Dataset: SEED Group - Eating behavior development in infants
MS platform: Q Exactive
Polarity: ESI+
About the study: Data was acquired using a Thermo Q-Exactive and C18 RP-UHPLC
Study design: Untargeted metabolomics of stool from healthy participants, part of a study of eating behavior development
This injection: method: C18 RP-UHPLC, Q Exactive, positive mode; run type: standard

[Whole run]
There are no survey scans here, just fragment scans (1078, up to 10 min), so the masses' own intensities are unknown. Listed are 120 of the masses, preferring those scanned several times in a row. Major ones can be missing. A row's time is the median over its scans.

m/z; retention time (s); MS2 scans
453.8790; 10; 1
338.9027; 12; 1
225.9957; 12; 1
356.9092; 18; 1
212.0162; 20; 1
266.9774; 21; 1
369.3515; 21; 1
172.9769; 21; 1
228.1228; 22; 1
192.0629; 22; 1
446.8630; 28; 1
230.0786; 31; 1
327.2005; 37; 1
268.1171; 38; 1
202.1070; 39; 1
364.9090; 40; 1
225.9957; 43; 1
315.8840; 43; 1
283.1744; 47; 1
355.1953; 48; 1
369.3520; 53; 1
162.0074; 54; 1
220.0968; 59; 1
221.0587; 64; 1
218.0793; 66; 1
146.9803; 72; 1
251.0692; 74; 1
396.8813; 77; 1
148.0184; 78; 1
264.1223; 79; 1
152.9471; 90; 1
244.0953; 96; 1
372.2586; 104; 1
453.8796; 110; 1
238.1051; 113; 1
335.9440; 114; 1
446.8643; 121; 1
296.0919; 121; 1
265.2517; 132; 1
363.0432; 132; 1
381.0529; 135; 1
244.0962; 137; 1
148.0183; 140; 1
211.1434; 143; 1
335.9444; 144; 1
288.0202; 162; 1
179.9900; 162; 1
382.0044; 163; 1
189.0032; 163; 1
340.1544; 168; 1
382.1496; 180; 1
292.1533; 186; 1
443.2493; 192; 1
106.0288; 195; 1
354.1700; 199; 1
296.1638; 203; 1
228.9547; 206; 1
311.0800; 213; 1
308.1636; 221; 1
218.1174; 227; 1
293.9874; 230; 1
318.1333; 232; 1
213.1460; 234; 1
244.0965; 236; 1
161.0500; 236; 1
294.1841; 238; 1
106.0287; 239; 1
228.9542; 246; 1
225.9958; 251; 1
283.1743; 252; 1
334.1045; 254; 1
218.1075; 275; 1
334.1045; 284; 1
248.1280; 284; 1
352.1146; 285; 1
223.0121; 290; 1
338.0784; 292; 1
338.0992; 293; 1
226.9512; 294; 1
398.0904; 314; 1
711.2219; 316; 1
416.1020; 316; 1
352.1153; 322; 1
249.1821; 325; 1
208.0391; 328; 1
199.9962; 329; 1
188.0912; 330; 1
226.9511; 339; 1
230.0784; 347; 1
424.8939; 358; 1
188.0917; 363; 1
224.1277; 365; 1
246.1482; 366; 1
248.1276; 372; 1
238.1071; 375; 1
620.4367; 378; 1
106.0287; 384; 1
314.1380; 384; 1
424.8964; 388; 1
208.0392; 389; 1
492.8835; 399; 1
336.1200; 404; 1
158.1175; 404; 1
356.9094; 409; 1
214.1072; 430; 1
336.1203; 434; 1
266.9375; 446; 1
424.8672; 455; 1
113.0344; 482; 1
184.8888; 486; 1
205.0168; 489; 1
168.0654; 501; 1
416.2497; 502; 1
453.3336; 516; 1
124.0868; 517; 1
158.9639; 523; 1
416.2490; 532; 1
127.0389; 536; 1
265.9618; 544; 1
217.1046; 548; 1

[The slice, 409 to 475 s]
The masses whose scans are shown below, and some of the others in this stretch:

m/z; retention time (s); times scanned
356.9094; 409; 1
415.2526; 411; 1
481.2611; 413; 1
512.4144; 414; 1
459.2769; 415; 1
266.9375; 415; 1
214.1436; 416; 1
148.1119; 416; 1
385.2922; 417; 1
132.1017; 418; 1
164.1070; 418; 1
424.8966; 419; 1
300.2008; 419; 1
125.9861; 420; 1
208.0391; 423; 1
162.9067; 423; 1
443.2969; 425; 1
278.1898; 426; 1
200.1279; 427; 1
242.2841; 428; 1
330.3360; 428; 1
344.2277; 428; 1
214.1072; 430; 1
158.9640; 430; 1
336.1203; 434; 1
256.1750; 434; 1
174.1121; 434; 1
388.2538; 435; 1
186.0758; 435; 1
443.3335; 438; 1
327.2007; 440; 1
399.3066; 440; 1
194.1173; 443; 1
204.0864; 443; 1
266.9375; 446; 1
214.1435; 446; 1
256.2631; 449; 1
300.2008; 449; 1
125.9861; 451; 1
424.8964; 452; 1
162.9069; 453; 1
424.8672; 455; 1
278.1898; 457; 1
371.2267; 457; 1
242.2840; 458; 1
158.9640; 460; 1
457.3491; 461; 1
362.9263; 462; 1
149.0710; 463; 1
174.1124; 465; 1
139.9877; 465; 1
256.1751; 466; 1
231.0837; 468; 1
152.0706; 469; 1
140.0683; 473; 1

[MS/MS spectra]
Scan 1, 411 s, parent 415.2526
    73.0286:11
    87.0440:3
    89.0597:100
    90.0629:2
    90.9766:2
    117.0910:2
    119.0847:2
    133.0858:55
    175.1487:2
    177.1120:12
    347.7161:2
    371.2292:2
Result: Level 3: C18H38O10 | [M+H]+ | Nonaethylene glycol or isomer | OCCOCCOCCOCCOCCOCCOCCOCCOCCO.
Peaks: m/z 87.0440 C4H7O2+ | m/z 89.0597 C4H9O2+ | m/z 133.0858 C6H13O3+ | m/z 177.1120 C8H17O4+

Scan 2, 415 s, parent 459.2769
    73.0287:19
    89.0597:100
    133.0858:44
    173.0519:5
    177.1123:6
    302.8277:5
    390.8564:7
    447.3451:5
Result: Best structure, with high confidence: decaethylene glycol, OCCOCCOCCOCCOCCOCCOCCOCCOCCOCCO (C20H42O11, [M+H]+). (p = 0.91). Class: Organooxygen compounds.
Ranked candidates for C20H42O11 [M+H]+: decaethylene glycol, OCCOCCOCCOCCOCCOCCOCCOCCOCCOCCO: 91% | something else: 9%
Peaks: m/z 73.0287 C3H5O2+ | m/z 89.0597 C4H9O2+ (piece *CCOCCO) | m/z 133.0858 C6H13O3+ (piece *CCOCCOCCO) | m/z 177.1123 C8H17O4+ (piece *CCOCCOCCOCCO)

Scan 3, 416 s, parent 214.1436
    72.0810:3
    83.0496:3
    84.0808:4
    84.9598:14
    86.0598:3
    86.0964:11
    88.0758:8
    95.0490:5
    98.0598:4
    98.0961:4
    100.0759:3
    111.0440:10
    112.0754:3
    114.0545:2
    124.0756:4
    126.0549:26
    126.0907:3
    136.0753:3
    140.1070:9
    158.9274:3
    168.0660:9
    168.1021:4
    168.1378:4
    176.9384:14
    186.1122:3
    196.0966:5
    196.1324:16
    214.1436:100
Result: The ion is C11H20NO3+. (p = 0.99).
Peaks: m/z 72.0810 C4H10N+ | m/z 83.0496 C5H7O+ | m/z 84.0808 C5H10N+ | m/z 86.0598 C4H8NO+ | m/z 86.0964 C5H12N+ | m/z 88.0758 C4H10NO+ | m/z 95.0490 C6H7O+ | m/z 98.0598 C5H8NO+ | m/z 98.0961 C6H12N+ | m/z 100.0759 C5H10NO+ | m/z 111.0440 C6H7O2+ | m/z 112.0754 C6H10NO+ | m/z 114.0545 C5H8NO2+ | m/z 124.0756 C7H10NO+ (loss of C4H10O2) | m/z 126.0549 C6H8NO2+ (loss of C5H12O) | m/z 126.0907 C7H12NO+ (loss of C4H8O2) | m/z 136.0753 C8H10NO+ | m/z 140.1070 C8H14NO+ (loss of C3H6O2) | m/z 168.1021 C9H14NO2+ (loss of C2H6O) | m/z 168.1378 C10H18NO+ (loss of CH2O2) | m/z 186.1122 C9H16NO3+ (loss of C2H4) | m/z 196.1324 C11H18NO2+ (loss of H2O) | m/z 214.1436 C11H20NO3+ precursor

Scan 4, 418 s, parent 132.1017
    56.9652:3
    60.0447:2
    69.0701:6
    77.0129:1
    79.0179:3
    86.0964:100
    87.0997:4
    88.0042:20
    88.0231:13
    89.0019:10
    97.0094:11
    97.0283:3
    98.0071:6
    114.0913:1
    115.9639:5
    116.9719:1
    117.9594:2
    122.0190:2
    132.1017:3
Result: Likely formula C6H13NO2 ([M+H]+, ion C6H14NO2+). (p = 0.98). Class: Carboxylic acids and derivatives.
Ranked candidates for C6H13NO2 [M+H]+: Leucine, CC(C)CC(N)C(=O)O: 12% | Isoleucine, CCC(C)C(N)C(=O)O: 6% | Norleucine, CCCCC(N)C(=O)O: 4% | something else: 78%
Peaks: m/z 69.0701 C5H9+ (loss of CH5NO2) | m/z 86.0964 C5H12N+ (loss of CH2O2) | m/z 132.1017 C6H14NO2+ precursor

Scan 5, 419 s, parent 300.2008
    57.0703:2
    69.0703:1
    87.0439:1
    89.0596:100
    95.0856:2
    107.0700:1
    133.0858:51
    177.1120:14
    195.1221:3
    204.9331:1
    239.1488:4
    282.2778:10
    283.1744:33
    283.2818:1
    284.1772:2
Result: Best structure, with high confidence: Hexaethylene glycol, OCCOCCOCCOCCOCCOCCO (C12H26O7, [M+NH4]+). (p = 0.94).
Ranked candidates for C12H26O7 [M+NH4]+: Hexaethylene glycol, OCCOCCOCCOCCOCCOCCO: 94% | something else: 6%
Peaks: m/z 89.0596 C4H9O2+ (piece *CCOCCO) | m/z 133.0858 C6H13O3+ (piece *CCOCCOCCO) | m/z 283.1744 C12H27O7+ (loss of NH3)

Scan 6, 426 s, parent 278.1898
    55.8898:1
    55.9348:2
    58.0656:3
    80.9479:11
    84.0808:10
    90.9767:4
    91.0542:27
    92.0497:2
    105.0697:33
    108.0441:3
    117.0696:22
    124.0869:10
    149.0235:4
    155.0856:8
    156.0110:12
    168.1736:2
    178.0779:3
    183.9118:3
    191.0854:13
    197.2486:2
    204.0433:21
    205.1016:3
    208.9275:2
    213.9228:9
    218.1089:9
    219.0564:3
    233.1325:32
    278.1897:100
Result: The ion is C20H24N+. (p = 1.00).
Peaks: m/z 58.0656 C3H8N+ | m/z 84.0808 C5H10N+ | m/z 91.0542 C7H7+ | m/z 92.0497 C6H6N+ | m/z 105.0697 C8H9+ | m/z 117.0696 C9H9+ | m/z 155.0856 C12H11+ | m/z 191.0854 C15H11+ (loss of C5H13N) | m/z 205.1016 C16H13+ (loss of C4H11N) | m/z 218.1089 C17H14+• | m/z 233.1325 C18H17+ (loss of C2H7N) | m/z 278.1897 C20H24N+ precursor

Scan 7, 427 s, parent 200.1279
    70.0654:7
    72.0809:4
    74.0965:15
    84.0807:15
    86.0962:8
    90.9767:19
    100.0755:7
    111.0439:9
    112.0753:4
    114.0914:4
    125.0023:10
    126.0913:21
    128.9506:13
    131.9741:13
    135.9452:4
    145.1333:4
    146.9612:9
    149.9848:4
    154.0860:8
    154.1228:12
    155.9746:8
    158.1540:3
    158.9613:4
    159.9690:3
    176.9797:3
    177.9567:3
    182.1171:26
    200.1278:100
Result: The ion is C10H18NO3+. (p = 0.99).
Peaks: m/z 70.0654 C4H8N+ | m/z 72.0809 C4H10N+ | m/z 74.0965 C4H12N+ | m/z 84.0807 C5H10N+ | m/z 86.0962 C5H12N+ | m/z 100.0755 C5H10NO+ | m/z 111.0439 C6H7O2+ (loss of C4H11NO) | m/z 112.0753 C6H10NO+ (loss of C4H8O2) | m/z 114.0914 C6H12NO+ (loss of C4H6O2) | m/z 126.0913 C7H12NO+ (loss of C3H6O2) | m/z 154.0860 C8H12NO2+ (loss of C2H6O) | m/z 154.1228 C9H16NO+ (loss of CH2O2) | m/z 182.1171 C10H16NO2+ (loss of H2O) | m/z 200.1278 C10H18NO3+ precursor

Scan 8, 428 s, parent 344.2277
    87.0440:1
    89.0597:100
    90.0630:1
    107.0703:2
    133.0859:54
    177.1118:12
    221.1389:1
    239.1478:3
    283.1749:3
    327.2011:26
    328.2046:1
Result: Best structure, with high confidence: heptaethylene glycol, OCCOCCOCCOCCOCCOCCOCCO (C14H30O8, [M+NH4]+). (p = 0.96).
Ranked candidates for C14H30O8 [M+NH4]+: heptaethylene glycol, OCCOCCOCCOCCOCCOCCOCCO: 96% | something else: 4%
Peaks: m/z 89.0597 C4H9O2+ (piece *CCOCCO) | m/z 133.0859 C6H13O3+ (piece *CCOCCOCCO) | m/z 177.1118 C8H17O4+ (piece *CCOCCOCCOCCO) | m/z 327.2011 C14H31O8+ (loss of NH3)

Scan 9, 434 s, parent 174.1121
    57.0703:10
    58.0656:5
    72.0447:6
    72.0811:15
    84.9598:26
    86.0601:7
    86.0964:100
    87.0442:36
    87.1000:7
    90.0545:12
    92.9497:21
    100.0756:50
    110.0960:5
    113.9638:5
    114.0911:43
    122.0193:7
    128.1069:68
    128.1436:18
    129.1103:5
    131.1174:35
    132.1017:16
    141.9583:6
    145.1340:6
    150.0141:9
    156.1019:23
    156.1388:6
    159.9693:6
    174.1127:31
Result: Likely formula C8H15NO3 ([M+H]+, ion C8H16NO3+). (p = 0.98).
Ranked candidates for C8H15NO3 [M+H]+: N-acetyl-l-leucine, CC(=O)NC(CC(C)C)C(=O)O: 21% | N-Acetyl-allo-isoleucine, CCC(C)C(NC(C)=O)C(=O)O: 4% | something else: 75%
Peaks: m/z 57.0703 C4H9+ | m/z 58.0656 C3H8N+ | m/z 72.0447 C3H6NO+ | m/z 72.0811 C4H10N+ | m/z 86.0601 C4H8NO+ (loss of C4H8O2) | m/z 86.0964 C5H12N+ (loss of C3H4O3) | m/z 87.0442 C4H7O2+ (loss of C4H9NO) | m/z 90.0545 C3H8NO2+ (loss of C5H8O) | m/z 100.0756 C5H10NO+ (loss of C3H6O2) | m/z 110.0960 C7H12N+ (loss of CH2O2 + H2O) | m/z 114.0911 C6H12NO+ (loss of C2H4O2) | m/z 128.1069 C7H14NO+ (loss of CH2O2) | m/z 132.1017 C6H14NO2+ (loss of C2H2O) | m/z 156.1019 C8H14NO2+ (loss of H2O) | m/z 174.1127 C8H16NO3+ precursor

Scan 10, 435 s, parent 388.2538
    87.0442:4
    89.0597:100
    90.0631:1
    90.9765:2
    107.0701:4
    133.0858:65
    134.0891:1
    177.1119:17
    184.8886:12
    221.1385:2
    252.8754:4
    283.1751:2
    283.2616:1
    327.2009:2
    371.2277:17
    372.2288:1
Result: Best structure, with high confidence: Octaethylene glycol, OCCOCCOCCOCCOCCOCCOCCOCCO (C16H34O9, [M+NH4]+). (p = 0.91).
Ranked candidates for C16H34O9 [M+NH4]+: Octaethylene glycol, OCCOCCOCCOCCOCCOCCOCCOCCO: 91% | something else: 9%
Peaks: m/z 89.0597 C4H9O2+ (piece *CCOCCO) | m/z 107.0701 C4H11O3+ (piece *OCCOCCO) | m/z 133.0858 C6H13O3+ (piece *CCOCCOCCO) | m/z 177.1119 C8H17O4+ (piece *CCOCCOCCOCCO) | m/z 371.2277 C16H35O9+ (loss of NH3)

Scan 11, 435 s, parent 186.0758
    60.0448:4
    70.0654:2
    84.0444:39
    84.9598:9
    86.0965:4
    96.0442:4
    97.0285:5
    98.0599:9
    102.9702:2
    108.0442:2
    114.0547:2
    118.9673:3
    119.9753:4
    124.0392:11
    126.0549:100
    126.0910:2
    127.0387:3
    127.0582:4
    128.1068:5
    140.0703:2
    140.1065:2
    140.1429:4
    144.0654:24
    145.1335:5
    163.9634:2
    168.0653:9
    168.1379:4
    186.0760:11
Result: The ion is C8H12NO4+. (p = 1.00).
Ranked candidates: CC(=O)NC1C2OCC(O2)C(O)C1O as [M+H-H2O]+: 6% | N-acetylglucosamine, CC(=O)NC1C(O)OC(CO)C(O)C1O as [M+H-2H2O]+: 5% | CC(=O)NC1=CC(O)C(CO)OC1O as [M+H-H2O]+: 3% | something else: 86%
Peaks: m/z 84.0444 C4H6NO+ | m/z 86.0965 C5H12N+ (loss of C3O4) | m/z 97.0285 C5H5O2+ (loss of C3H7NO2) | m/z 98.0599 C5H8NO+ (loss of C3H4O3) | m/z 124.0392 C6H6NO2+ (loss of C2H6O2) | m/z 126.0549 C6H8NO2+ (loss of C2H4O2) | m/z 144.0654 C6H10NO3+ (loss of C2H2O) | m/z 168.0653 C8H10NO3+ (loss of H2O) | m/z 186.0760 C8H12NO4+ precursor

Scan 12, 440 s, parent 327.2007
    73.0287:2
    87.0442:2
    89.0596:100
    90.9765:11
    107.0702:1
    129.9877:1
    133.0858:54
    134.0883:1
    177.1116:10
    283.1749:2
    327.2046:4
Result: Best structure, with high confidence: heptaethylene glycol, OCCOCCOCCOCCOCCOCCOCCO (C14H30O8, [M+H]+). (p = 0.98).
Ranked candidates for C14H30O8 [M+H]+: heptaethylene glycol, OCCOCCOCCOCCOCCOCCOCCO: 98% | something else: 2%
Peaks: m/z 89.0596 C4H9O2+ (piece *CCOCCO) | m/z 133.0858 C6H13O3+ (piece *CCOCCOCCO) | m/z 177.1116 C8H17O4+ (piece *CCOCCOCCOCCO) | m/z 327.2046 C14H31O8+ precursor

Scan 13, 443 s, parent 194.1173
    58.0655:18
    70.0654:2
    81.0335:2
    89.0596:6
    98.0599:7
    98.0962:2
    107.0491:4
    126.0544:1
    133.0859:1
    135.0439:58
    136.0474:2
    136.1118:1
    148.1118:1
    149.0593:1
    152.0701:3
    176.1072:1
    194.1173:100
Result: The ion is C11H16NO2+. (p = 0.99).
Ranked candidates for C11H16NO2 [M]+: C[N+](C)(C)CC(=O)c1ccc(O)cc1 (in silico): 6% | (4-carboxyphenyl)methyl-trimethylazanium, C[N+](C)(C)Cc1ccc(C(=O)O)cc1: 4% | something else: 90%
Peaks: m/z 58.0655 C3H8N+ | m/z 98.0599 C5H8NO+ (loss of C6H8O) | m/z 107.0491 C7H7O+ (loss of C4H9NO) | m/z 135.0439 C8H7O2+ (loss of C3H9N) | m/z 152.0701 C8H10NO2+ (loss of C3H6) | m/z 194.1173 C11H16NO2+ precursor

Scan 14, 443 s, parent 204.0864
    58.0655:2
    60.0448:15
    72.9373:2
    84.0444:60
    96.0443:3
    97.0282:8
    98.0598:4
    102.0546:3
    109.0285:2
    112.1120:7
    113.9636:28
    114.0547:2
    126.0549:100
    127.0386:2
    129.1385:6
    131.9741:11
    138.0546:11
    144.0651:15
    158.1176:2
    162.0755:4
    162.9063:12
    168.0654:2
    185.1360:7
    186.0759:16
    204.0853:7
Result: The ion is C8H14NO5+. (p = 1.00).
Peaks: m/z 60.0448 C2H6NO+ | m/z 84.0444 C4H6NO+ | m/z 97.0282 C5H5O2+ | m/z 126.0549 C6H8NO2+ (loss of C2H6O3) | m/z 138.0546 C7H8NO2+ | m/z 144.0651 C6H10NO3+ (loss of C2H4O2) | m/z 186.0759 C8H12NO4+ (loss of H2O) | m/z 204.0853 C8H14NO5+ precursor

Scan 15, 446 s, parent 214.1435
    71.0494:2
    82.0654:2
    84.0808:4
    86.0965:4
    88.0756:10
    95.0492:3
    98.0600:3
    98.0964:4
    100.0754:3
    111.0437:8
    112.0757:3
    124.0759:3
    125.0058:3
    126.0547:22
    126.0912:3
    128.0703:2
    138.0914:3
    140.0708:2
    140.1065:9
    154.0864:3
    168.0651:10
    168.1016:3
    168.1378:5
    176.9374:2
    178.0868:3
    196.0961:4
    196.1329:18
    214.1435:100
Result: The ion is C11H20NO3+. (p = 0.99).
Peaks: m/z 71.0494 C4H7O+ | m/z 82.0654 C5H8N+ | m/z 84.0808 C5H10N+ | m/z 86.0965 C5H12N+ | m/z 88.0756 C4H10NO+ | m/z 95.0492 C6H7O+ | m/z 98.0600 C5H8NO+ | m/z 98.0964 C6H12N+ | m/z 100.0754 C5H10NO+ | m/z 111.0437 C6H7O2+ | m/z 112.0757 C6H10NO+ | m/z 124.0759 C7H10NO+ (loss of C4H10O2) | m/z 126.0547 C6H8NO2+ (loss of C5H12O) | m/z 126.0912 C7H12NO+ (loss of C4H8O2) | m/z 128.0703 C6H10NO2+ (loss of C5H10O) | m/z 138.0914 C8H12NO+ (loss of C3H8O2) | m/z 140.0708 C7H10NO2+ (loss of C4H10O) | m/z 140.1065 C8H14NO+ (loss of C3H6O2) | m/z 154.0864 C8H12NO2+ (loss of C3H8O) | m/z 168.1016 C9H14NO2+ (loss of C2H6O) | m/z 168.1378 C10H18NO+ (loss of CH2O2) | m/z 196.1329 C11H18NO2+ (loss of H2O) | m/z 214.1435 C11H20NO3+ precursor

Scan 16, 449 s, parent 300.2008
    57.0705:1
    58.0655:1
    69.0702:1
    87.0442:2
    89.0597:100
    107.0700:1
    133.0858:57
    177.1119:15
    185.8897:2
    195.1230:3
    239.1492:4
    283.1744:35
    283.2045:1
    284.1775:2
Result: Best structure, with high confidence: Hexaethylene glycol, OCCOCCOCCOCCOCCOCCO (C12H26O7, [M+NH4]+). (p = 0.95).
Ranked candidates for C12H26O7 [M+NH4]+: Hexaethylene glycol, OCCOCCOCCOCCOCCOCCO: 95% | something else: 5%
Peaks: m/z 89.0597 C4H9O2+ (piece *CCOCCO) | m/z 133.0858 C6H13O3+ (piece *CCOCCOCCO) | m/z 239.1492 C10H23O6+ (piece *OCCOCCOCCOCCOCCO) | m/z 283.1744 C12H27O7+ (loss of NH3)

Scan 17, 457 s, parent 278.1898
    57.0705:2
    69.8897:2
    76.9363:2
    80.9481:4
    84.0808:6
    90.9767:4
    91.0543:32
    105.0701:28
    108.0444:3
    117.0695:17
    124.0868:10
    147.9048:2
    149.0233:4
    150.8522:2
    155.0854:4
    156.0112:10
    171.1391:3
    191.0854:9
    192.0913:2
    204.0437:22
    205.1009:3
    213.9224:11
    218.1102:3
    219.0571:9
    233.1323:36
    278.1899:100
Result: The ion is C20H24N+. (p = 1.00). Class: Dibenzocycloheptenes.
Peaks: m/z 57.0705 C4H9+ | m/z 84.0808 C5H10N+ | m/z 91.0543 C7H7+ | m/z 105.0701 C8H9+ | m/z 117.0695 C9H9+ | m/z 155.0854 C12H11+ | m/z 191.0854 C15H11+ (loss of C5H13N) | m/z 205.1009 C16H13+ (loss of C4H11N) | m/z 233.1323 C18H17+ (loss of C2H7N) | m/z 278.1899 C20H24N+ precursor

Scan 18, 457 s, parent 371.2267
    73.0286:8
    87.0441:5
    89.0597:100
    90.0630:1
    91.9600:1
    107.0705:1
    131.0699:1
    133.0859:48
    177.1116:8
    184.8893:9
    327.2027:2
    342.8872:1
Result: Best structure, with high confidence: Octaethylene glycol, OCCOCCOCCOCCOCCOCCOCCOCCO (C16H34O9, [M+H]+). (p = 0.91).
Ranked candidates for C16H34O9 [M+H]+: Octaethylene glycol, OCCOCCOCCOCCOCCOCCOCCOCCO: 91% | something else: 9%
Peaks: m/z 73.0286 C3H5O2+ | m/z 87.0441 C4H7O2+ | m/z 89.0597 C4H9O2+ (piece *CCOCCO) | m/z 133.0859 C6H13O3+ (piece *CCOCCOCCO) | m/z 177.1116 C8H17O4+ (piece *CCOCCOCCOCCO)

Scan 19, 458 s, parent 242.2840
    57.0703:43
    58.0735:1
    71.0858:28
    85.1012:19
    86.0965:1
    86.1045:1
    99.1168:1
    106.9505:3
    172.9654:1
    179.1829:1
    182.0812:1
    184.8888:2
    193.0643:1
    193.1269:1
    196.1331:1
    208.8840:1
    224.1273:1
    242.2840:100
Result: The ion is C16H36N+. (p = 1.00).
Peaks: m/z 57.0703 C4H9+ | m/z 71.0858 C5H11+ | m/z 85.1012 C6H13+ | m/z 242.2840 C16H36N+ precursor

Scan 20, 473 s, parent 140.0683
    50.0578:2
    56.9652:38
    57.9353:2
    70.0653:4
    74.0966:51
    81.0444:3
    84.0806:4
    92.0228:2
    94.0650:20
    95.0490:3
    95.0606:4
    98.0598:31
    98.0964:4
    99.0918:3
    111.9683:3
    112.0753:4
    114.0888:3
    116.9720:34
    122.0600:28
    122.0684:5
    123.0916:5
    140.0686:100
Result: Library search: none. No confident formula. By mass alone: 112.0753 C6H10NO+, 98.0598 C5H8NO+, 95.0606 C5H7N2+, 84.0806 C5H10N+, 81.0444 C4H5N2+, 70.0653 C4H8N+.

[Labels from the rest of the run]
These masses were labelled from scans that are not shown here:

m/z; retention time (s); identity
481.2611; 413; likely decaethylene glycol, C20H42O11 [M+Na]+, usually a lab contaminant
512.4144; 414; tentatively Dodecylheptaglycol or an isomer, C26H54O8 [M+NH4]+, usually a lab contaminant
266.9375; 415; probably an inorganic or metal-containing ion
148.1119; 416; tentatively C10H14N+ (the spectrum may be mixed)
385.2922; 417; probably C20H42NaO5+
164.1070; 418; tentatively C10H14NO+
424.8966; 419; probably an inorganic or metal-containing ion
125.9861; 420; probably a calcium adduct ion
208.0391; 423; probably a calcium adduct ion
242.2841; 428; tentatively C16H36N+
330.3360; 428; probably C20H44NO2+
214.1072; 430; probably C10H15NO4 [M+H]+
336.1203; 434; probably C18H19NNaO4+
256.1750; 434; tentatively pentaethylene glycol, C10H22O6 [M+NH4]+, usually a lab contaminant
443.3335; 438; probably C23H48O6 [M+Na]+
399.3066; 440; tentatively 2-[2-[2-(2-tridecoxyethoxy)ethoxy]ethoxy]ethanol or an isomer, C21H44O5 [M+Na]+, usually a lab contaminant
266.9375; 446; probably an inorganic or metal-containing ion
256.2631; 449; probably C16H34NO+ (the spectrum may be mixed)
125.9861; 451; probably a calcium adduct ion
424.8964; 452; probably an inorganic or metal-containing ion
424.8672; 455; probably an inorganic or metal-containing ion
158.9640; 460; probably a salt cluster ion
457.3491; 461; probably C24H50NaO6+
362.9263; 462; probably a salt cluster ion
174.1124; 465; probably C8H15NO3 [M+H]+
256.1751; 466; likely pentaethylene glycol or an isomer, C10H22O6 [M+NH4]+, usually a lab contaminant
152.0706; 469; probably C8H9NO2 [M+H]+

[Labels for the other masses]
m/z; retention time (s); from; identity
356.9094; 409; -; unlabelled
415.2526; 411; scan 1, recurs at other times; tentatively Nonaethylene glycol or an isomer, C18H38O10 [M+H]+, usually a lab contaminant (perhaps background, or a peak's tail)
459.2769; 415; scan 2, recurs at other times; decaethylene glycol, C20H42O11 [M+H]+, usually a lab contaminant (perhaps background, or a peak's tail)
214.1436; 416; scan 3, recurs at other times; C11H20NO3+ (perhaps background, or a peak's tail)
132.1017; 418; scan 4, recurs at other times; probably C6H13NO2 [M+H]+ (perhaps background, or a peak's tail)
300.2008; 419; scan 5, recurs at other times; Hexaethylene glycol, C12H26O7 [M+NH4]+, usually a lab contaminant (perhaps background, or a peak's tail)
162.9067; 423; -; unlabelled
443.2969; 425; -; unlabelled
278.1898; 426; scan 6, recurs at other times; C20H24N+ (perhaps background, or a peak's tail)
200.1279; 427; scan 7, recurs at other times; C10H18NO3+ (perhaps background, or a peak's tail)
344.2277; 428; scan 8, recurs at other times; heptaethylene glycol, C14H30O8 [M+NH4]+, usually a lab contaminant (perhaps background, or a peak's tail)
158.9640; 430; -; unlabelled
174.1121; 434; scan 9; probably C8H15NO3 [M+H]+
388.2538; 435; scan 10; Octaethylene glycol, C16H34O9 [M+NH4]+, usually a lab contaminant
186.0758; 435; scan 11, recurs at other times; C8H12NO4+ (perhaps background, or a peak's tail)
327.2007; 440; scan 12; heptaethylene glycol, C14H30O8 [M+H]+, usually a lab contaminant
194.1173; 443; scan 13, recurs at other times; C11H16NO2+ (perhaps background, or a peak's tail)
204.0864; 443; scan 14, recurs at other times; C8H14NO5+ (perhaps background, or a peak's tail)
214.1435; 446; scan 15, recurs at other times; C11H20NO3+ (perhaps background, or a peak's tail)
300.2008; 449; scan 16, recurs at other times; Hexaethylene glycol, C12H26O7 [M+NH4]+, usually a lab contaminant (perhaps background, or a peak's tail)
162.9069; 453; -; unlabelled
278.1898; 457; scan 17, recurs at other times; C20H24N+ (perhaps background, or a peak's tail)
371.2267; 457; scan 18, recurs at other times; Octaethylene glycol, C16H34O9 [M+H]+, usually a lab contaminant (perhaps background, or a peak's tail)
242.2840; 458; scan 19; C16H36N+
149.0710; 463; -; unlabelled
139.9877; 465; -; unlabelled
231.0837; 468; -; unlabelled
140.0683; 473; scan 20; unlabelled